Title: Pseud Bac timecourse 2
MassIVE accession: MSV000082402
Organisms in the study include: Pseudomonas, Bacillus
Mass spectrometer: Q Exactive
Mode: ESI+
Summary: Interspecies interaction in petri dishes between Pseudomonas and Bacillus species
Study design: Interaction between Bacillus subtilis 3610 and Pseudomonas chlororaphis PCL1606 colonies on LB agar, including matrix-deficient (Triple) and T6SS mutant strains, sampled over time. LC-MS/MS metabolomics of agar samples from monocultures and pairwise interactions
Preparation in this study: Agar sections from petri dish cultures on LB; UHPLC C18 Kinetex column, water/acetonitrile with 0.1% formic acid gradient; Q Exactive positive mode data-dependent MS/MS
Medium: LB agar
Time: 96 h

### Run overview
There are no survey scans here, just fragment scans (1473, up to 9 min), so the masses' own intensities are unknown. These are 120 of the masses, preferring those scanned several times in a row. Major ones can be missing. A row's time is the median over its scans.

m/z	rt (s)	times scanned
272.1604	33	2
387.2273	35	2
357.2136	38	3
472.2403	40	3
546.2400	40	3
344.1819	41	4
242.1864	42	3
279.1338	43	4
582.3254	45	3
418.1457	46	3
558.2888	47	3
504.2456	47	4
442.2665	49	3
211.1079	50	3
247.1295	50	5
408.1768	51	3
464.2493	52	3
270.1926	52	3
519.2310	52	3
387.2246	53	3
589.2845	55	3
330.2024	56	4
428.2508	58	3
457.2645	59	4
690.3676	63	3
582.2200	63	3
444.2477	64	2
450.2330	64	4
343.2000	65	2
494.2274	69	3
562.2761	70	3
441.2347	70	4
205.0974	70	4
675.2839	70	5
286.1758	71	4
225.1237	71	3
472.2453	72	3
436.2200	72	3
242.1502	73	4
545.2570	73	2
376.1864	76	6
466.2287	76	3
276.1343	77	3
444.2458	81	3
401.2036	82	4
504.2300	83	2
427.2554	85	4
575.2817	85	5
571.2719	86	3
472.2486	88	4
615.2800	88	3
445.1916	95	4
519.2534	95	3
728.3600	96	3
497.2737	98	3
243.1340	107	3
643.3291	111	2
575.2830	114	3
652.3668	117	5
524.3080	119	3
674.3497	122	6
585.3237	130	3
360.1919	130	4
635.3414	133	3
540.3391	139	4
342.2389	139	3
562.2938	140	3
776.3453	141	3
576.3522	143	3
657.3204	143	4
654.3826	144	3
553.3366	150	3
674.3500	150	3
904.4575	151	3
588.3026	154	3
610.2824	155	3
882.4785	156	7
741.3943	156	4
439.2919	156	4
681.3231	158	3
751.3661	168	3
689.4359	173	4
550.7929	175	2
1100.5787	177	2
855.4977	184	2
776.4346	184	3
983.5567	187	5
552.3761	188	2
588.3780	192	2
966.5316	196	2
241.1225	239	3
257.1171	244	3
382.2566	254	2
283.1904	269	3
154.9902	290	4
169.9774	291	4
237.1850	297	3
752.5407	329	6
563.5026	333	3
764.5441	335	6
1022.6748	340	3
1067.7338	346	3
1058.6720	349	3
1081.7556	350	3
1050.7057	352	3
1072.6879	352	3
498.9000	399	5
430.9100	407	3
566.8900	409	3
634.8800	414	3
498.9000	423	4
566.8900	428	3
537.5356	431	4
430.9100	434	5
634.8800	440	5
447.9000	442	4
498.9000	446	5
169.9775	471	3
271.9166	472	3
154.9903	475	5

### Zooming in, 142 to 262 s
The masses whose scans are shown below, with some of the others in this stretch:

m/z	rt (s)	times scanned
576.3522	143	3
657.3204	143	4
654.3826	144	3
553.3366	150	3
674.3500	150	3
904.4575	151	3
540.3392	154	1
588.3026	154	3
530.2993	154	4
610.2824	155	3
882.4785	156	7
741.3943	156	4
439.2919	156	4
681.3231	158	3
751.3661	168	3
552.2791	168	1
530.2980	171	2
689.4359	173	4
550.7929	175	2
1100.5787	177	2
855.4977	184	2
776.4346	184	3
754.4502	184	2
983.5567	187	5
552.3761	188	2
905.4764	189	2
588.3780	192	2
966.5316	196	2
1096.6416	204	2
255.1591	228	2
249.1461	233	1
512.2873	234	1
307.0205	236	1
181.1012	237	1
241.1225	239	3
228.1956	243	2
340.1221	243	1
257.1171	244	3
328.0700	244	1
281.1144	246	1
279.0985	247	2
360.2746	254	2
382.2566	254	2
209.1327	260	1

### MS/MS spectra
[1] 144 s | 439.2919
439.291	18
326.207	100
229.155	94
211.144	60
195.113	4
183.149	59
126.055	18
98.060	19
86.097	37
Likely formula C22H38N4O5 ([M+H]+, ion C22H39N4O5+). Confidence 0.97. Class: Polypeptides.
Peak formulas, by exact mass: 439.291: C22H39N4O5+ (precursor) | 326.207: C16H28N3O4+ | 229.155: C11H21N2O3+ | 211.144: C11H19N2O2+ | 183.149: C10H19N2O+ | 126.055: C6H8NO2+ | 98.060: C5H8NO+ | 86.097: C5H12N+
Structure candidates for C22H38N4O5 [M+H]+, most likely first: CC(C)CC(N)C(=O)N1CCCC1C(=O)N1CCCC1C(=O)NC(CC(C)C)C(=O)O: 9% | CCC(C)C(N)C(=O)N1CCCC1C(=O)N1CCCC1C(=O)NC(CC(C)C)C(=O)O (in silico): 7% | CCC(C)C(NC(=O)C1CCCN1C(=O)C1CCCN1C(=O)C(N)CC(C)C)C(=O)O (in silico): 4% | CCC(C)C(N)C(=O)N1CCCC1C(=O)N1CCCC1C(=O)NC(C(=O)O)C(C)CC (in silico): 4% | something else: 76%

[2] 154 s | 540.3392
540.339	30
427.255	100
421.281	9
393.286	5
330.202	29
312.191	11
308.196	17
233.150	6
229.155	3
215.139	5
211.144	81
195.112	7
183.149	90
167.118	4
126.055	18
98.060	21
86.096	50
Likely formula C26H45N5O7 ([M+H]+, ion C26H46N5O7+). Confidence 1.00. Class: Polypeptides.
Peak formulas, by exact mass: 540.339: C26H46N5O7+ (precursor) | 427.255: C20H35N4O6+ | 421.281: C22H37N4O4+ | 330.202: C15H28N3O5+ | 312.191: C15H26N3O4+ | 308.196: C16H26N3O3+ | 233.150: C10H21N2O4+ | 215.139: C10H19N2O3+ | 211.144: C11H19N2O2+ | 195.112: C10H15N2O2+ | 183.149: C10H19N2O+ | 126.055: C6H8NO2+ | 98.060: C5H8NO+ | 86.096: C5H12N+
Structure candidates for C26H45N5O7 [M+H]+, most likely first: CCC(C)C(N)C(=O)N1CCCC1C(=O)N1CCCC1C(=O)NC(CC(C)C)C(=O)NC(C(=O)O)C(C)O: 46% | CCC(C)C(N)C(=O)N1CCCC1C(=O)N1CCCC1C(=O)NC(C(=O)NC(C(=O)O)C(C)O)C(C)CC (in silico): 4% | CC(C)CC(N)C(=O)N1CCCC1C(=O)N1CCCC1C(=O)NC(CC(C)C)C(=O)NC(C(=O)O)C(C)O (in silico): 3% | something else: 47%

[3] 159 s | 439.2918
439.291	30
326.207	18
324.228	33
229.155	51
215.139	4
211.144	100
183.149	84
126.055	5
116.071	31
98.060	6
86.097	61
Likely formula C22H38N4O5 ([M+H]+, ion C22H39N4O5+). Confidence 1.00. Class: Polypeptides.
Peak formulas, by exact mass: 439.291: C22H39N4O5+ (precursor) | 326.207: C16H28N3O4+ | 324.228: C17H30N3O3+ | 229.155: C11H21N2O3+ | 211.144: C11H19N2O2+ | 183.149: C10H19N2O+ | 126.055: C6H8NO2+ | 116.071: C5H10NO2+ | 98.060: C5H8NO+ | 86.097: C5H12N+
Structure candidates for C22H38N4O5 [M+H]+, most likely first: CC(C)CC(N)C(=O)N1CCCC1C(=O)NC(CC(C)C)C(=O)N1CCCC1C(=O)O (in silico): 7% | CCC(C)C(N)C(=O)N1CCCC1C(=O)NC(CC(C)C)C(=O)N1CCCC1C(=O)O (in silico): 4% | CCC(C)C(NC(=O)C1CCCN1C(=O)C(N)CC(C)C)C(=O)N1CCCC1C(=O)O (in silico): 3% | something else: 86%

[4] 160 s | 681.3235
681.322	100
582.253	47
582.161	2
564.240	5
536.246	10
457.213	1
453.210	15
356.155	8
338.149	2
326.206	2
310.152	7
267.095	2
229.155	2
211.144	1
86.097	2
Likely formula C32H46N6O9 ([M+Na]+, ion C32H46N6NaO9+). Confidence 0.98.
Peak formulas, by exact mass: 681.322: C32H46N6NaO9+ (precursor) | 582.253: C27H37N5NaO8+ | 536.246: C23H37N4NaO9+• | 310.152: C16H21N3NaO2+ | 267.095: C10H16N2NaO5+ | 86.097: C5H12N+

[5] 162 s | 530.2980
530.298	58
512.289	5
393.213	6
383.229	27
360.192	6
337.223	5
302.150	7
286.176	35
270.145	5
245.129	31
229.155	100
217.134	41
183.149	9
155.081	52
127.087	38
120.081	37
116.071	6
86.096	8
Likely formula C27H39N5O6 ([M+H]+, ion C27H40N5O6+). Confidence 0.98. Class: Polypeptides.
Peak formulas, by exact mass: 530.298: C27H40N5O6+ (precursor) | 512.289: C27H38N5O5+ | 393.213: C19H29N4O5+ | 383.229: C18H31N4O5+ | 360.192: C19H26N3O4+ | 337.223: C17H29N4O3+ | 302.150: C16H20N3O3+ | 286.176: C13H24N3O4+ | 270.145: C12H20N3O4+ | 245.129: C14H17N2O2+ | 229.155: C11H21N2O3+ | 217.134: C13H17N2O+ | 183.149: C10H19N2O+ | 155.081: C7H11N2O2+ | 127.087: C6H11N2O+ | 120.081: C8H10N+ | 116.071: C5H10NO2+ | 86.096: C5H12N+

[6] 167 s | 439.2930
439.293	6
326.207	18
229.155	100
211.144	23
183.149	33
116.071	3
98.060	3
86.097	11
Likely formula C22H38N4O5 ([M+H]+, ion C22H39N4O5+). Confidence 0.97. Class: Polypeptides.
Peak formulas, by exact mass: 439.293: C22H39N4O5+ (precursor) | 326.207: C16H28N3O4+ | 229.155: C11H21N2O3+ | 211.144: C11H19N2O2+ | 183.149: C10H19N2O+ | 86.097: C5H12N+
Structure candidates for C22H38N4O5 [M+H]+, most likely first: CC(C)CC(N)C(=O)N1CCCC1C(=O)N1CCCC1C(=O)NC(CC(C)C)C(=O)O: 13% | CCC(C)C(N)C(=O)N1CCCC1C(=O)N1CCCC1C(=O)NC(CC(C)C)C(=O)O (in silico): 6% | CCC(C)C(N)C(=O)N1CCCC1C(=O)N1CCCC1C(=O)NC(C(=O)O)C(C)CC (in silico): 5% | CCC(C)C(NC(=O)C1CCCN1C(=O)C1CCCN1C(=O)C(N)CC(C)C)C(=O)O (in silico): 4% | something else: 72%

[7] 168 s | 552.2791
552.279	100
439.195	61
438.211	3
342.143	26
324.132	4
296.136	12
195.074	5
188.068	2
[M+Na]+ of C27H39N5O6; a weak lead is CC(C)CC(NC(=O)C1CCCN1C(=O)C(Cc1ccccc1)NC(=O)C1CCCN1C(=O)CN)C(=O)O or something close to it. Confidence 0.52. Class: Polypeptides.
Peak formulas, by exact mass: 552.279: C27H39N5NaO6+ (precursor) | 439.195: C21H28N4NaO5+ | 438.211: C21H29N5NaO4+ | 342.143: C16H21N3NaO4+ | 195.074: C7H12N2NaO3+

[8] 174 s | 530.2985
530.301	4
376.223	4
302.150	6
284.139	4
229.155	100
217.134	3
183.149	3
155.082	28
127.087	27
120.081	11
Elutes with scan 7, and together they fit one molecule, C27H39N5O6, as [M+Na]+ there and [M+H]+ here. The ion is then C27H40N5O6+.
Peak formulas, by exact mass: 530.301: C27H40N5O6+ (precursor) | 376.223: C20H30N3O4+ | 302.150: C16H20N3O3+ | 229.155: C11H21N2O3+ | 155.082: C7H11N2O2+ | 127.087: C6H11N2O+ | 120.081: C8H10N+
Structure candidates for C27H39N5O6 [M+H]+, most likely first: CCC(C)C(NC(=O)C1CCCN1C(=O)C(Cc1ccccc1)NC(=O)C1CCCN1C(=O)CN)C(=O)O: 49% | CC(C)CC(NC(=O)C1CCCN1C(=O)C(Cc1ccccc1)NC(=O)C1CCCN1C(=O)CN)C(=O)O: 21% | something else: 30%

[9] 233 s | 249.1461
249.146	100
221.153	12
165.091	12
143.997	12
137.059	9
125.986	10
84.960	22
Ion formula probably C13H22NaO3+. This ion alone may not settle the call.

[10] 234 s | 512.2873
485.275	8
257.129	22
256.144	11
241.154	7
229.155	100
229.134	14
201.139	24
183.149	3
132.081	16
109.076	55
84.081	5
Likely formula C27H37N5O5 ([M+H]+, ion C27H38N5O5+). Confidence 0.77.
Peak formulas, by exact mass: 485.275: C26H37N4O5+ | 257.129: C15H17N2O2+ | 256.144: C15H18N3O+ | 241.154: C12H21N2O3+ | 229.155: C11H21N2O3+ | 229.134: C14H17N2O+ | 201.139: C13H17N2+ | 132.081: C9H10N+ | 109.076: C6H9N2+ | 84.081: C5H10N+

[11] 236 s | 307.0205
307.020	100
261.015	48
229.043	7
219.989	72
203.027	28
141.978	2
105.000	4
Tentatively O=C(O)C1CSC(c2csc(-c3ccccc3O)n2)=N1 (C13H10N2O3S2, [M+H]+). Confidence 0.55. Class: Carboxylic acids and derivatives.
Peak formulas, by exact mass: 307.020: C13H11N2O3S2+ (precursor) | 261.015: C12H9N2OS2+ | 229.043: C12H9N2OS+ | 219.989: C10H6NOS2+ | 203.027: C10H7N2OS+ | 105.000: C3H5O2S+
Structure candidates for C13H10N2O3S2 [M+H]+, most likely first: O=C(O)C1CSC(c2csc(-c3ccccc3O)n2)=N1: 55% | C=COc1ccc2nc(C3=NC(C(=O)O)CS3)sc2c1: 6% | O=C(O)C1CSC(C=Cc2nc3ccc(O)cc3s2)=N1: 3% | something else: 36%

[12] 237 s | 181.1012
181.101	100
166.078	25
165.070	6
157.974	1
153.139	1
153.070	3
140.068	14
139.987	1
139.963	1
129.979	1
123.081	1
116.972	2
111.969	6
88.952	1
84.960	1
Ion formula probably C14H13+. Confidence 0.63.
Peak formulas, by exact mass: 181.101: C14H13+ (precursor) | 166.078: C13H10+• | 165.070: C13H9+ | 153.070: C12H9+

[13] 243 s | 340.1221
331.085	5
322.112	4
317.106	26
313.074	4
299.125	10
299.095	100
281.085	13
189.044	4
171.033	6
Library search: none. Candidate ion formulas, none certain: C16H22NO5S+ 0.46.

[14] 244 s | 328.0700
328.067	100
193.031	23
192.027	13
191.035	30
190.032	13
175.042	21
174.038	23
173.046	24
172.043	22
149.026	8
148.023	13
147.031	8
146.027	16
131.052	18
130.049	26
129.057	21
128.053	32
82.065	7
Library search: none. Formula: undetermined. Low-mass fragments fit 82.065 C5H8N+.

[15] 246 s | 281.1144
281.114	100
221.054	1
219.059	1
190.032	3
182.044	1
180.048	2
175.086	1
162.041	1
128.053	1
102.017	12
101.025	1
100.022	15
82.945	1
The ion is C16H18NaO3+. This ion alone may not settle the call.

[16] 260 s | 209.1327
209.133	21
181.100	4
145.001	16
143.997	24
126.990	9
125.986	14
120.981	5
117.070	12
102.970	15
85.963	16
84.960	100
The ion is C16H17+. May be an in-source fragment. Some main peaks are unassigned, so the spectrum may be mixed.

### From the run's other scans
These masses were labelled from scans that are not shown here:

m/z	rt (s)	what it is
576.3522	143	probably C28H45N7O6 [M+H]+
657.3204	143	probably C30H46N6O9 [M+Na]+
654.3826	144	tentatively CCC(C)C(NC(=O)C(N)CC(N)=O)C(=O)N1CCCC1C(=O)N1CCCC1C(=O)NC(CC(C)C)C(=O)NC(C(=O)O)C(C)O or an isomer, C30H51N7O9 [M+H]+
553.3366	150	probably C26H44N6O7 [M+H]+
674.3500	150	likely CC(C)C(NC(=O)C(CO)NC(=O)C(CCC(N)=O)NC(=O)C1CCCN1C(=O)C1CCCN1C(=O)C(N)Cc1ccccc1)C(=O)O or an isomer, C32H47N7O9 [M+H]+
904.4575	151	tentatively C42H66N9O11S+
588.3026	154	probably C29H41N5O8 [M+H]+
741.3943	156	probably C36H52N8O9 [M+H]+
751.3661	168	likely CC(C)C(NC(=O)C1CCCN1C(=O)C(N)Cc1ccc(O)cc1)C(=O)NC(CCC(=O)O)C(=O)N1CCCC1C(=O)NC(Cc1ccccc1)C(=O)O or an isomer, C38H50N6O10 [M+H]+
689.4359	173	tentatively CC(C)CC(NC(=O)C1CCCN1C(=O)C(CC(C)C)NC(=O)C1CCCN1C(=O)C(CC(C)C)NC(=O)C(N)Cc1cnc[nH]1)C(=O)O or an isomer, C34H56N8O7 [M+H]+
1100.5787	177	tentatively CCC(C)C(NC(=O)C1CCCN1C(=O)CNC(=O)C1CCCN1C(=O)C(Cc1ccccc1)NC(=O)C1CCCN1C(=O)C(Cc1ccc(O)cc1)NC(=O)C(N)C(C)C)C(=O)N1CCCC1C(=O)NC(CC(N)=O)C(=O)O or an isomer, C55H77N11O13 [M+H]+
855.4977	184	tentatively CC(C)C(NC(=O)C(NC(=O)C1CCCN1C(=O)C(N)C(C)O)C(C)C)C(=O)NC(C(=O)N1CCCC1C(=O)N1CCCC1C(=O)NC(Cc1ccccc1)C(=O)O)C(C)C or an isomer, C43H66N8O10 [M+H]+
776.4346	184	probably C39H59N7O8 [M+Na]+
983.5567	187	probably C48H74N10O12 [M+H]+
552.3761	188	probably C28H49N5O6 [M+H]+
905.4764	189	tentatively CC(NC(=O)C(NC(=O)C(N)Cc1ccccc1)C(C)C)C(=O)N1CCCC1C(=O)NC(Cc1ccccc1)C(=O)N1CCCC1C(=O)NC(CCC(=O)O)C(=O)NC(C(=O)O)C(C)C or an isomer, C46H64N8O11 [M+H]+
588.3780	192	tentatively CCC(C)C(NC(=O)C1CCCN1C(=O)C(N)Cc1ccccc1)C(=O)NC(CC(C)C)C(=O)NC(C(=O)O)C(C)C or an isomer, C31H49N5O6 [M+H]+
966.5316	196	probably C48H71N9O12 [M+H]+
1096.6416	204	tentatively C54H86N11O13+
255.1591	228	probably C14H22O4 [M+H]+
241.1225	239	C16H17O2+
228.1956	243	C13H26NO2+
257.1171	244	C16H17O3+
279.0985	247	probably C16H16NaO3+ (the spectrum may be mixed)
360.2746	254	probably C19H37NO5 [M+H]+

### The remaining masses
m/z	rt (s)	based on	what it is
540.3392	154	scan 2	probably C26H45N5O7 [M+H]+
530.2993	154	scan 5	probably C27H39N5O6 [M+H]+
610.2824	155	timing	probably [M+Na]+ of the molecule that gives 588.3026 (C29H41N5O8)
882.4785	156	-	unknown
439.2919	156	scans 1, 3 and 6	probably C22H38N4O5 [M+H]+
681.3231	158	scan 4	probably C32H46N6O9 [M+Na]+
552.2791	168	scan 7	tentatively CC(C)CC(NC(=O)C1CCCN1C(=O)C(Cc1ccccc1)NC(=O)C1CCCN1C(=O)CN)C(=O)O or an isomer, C27H39N5O6 [M+Na]+
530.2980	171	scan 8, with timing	probably [M+H]+ of the molecule that gives 552.2791 (C27H39N5O6)
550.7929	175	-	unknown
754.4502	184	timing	probably [M+H]+ of the molecule that gives 776.4346 (C39H59N7O8)
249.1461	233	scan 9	tentatively C13H22NaO3+
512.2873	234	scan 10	probably C27H37N5O5 [M+H]+
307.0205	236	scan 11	tentatively O=C(O)C1CSC(c2csc(-c3ccccc3O)n2)=N1, C13H10N2O3S2 [M+H]+
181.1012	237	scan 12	tentatively C14H13+
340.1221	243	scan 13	unknown
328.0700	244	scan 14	unknown
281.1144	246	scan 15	probably C16H18NaO3+
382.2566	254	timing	probably [M+Na]+ of the molecule that gives 360.2746 (C19H37NO5)
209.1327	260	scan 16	probably C16H17+ (the spectrum may be mixed)

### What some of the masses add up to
- At 154 s, 2 masses probably come from one molecule, C29H41N5O8: 588.3026 [M+H]+ and 610.2824 [M+Na]+.
- At 168 s, 2 masses probably come from one molecule, tentatively CC(C)CC(NC(=O)C1CCCN1C(=O)C(Cc1ccccc1)NC(=O)C1CCCN1C(=O)CN)C(=O)O or an isomer (C27H39N5O6): 552.2791 [M+Na]+ and 530.2980 [M+H]+.
- At 184 s, 2 masses probably come from one molecule, C39H59N7O8: 776.4346 [M+Na]+ and 754.4502 [M+H]+.
- At 254 s, 2 masses probably come from one molecule, C19H37NO5: 360.2746 [M+H]+ and 382.2566 [M+Na]+.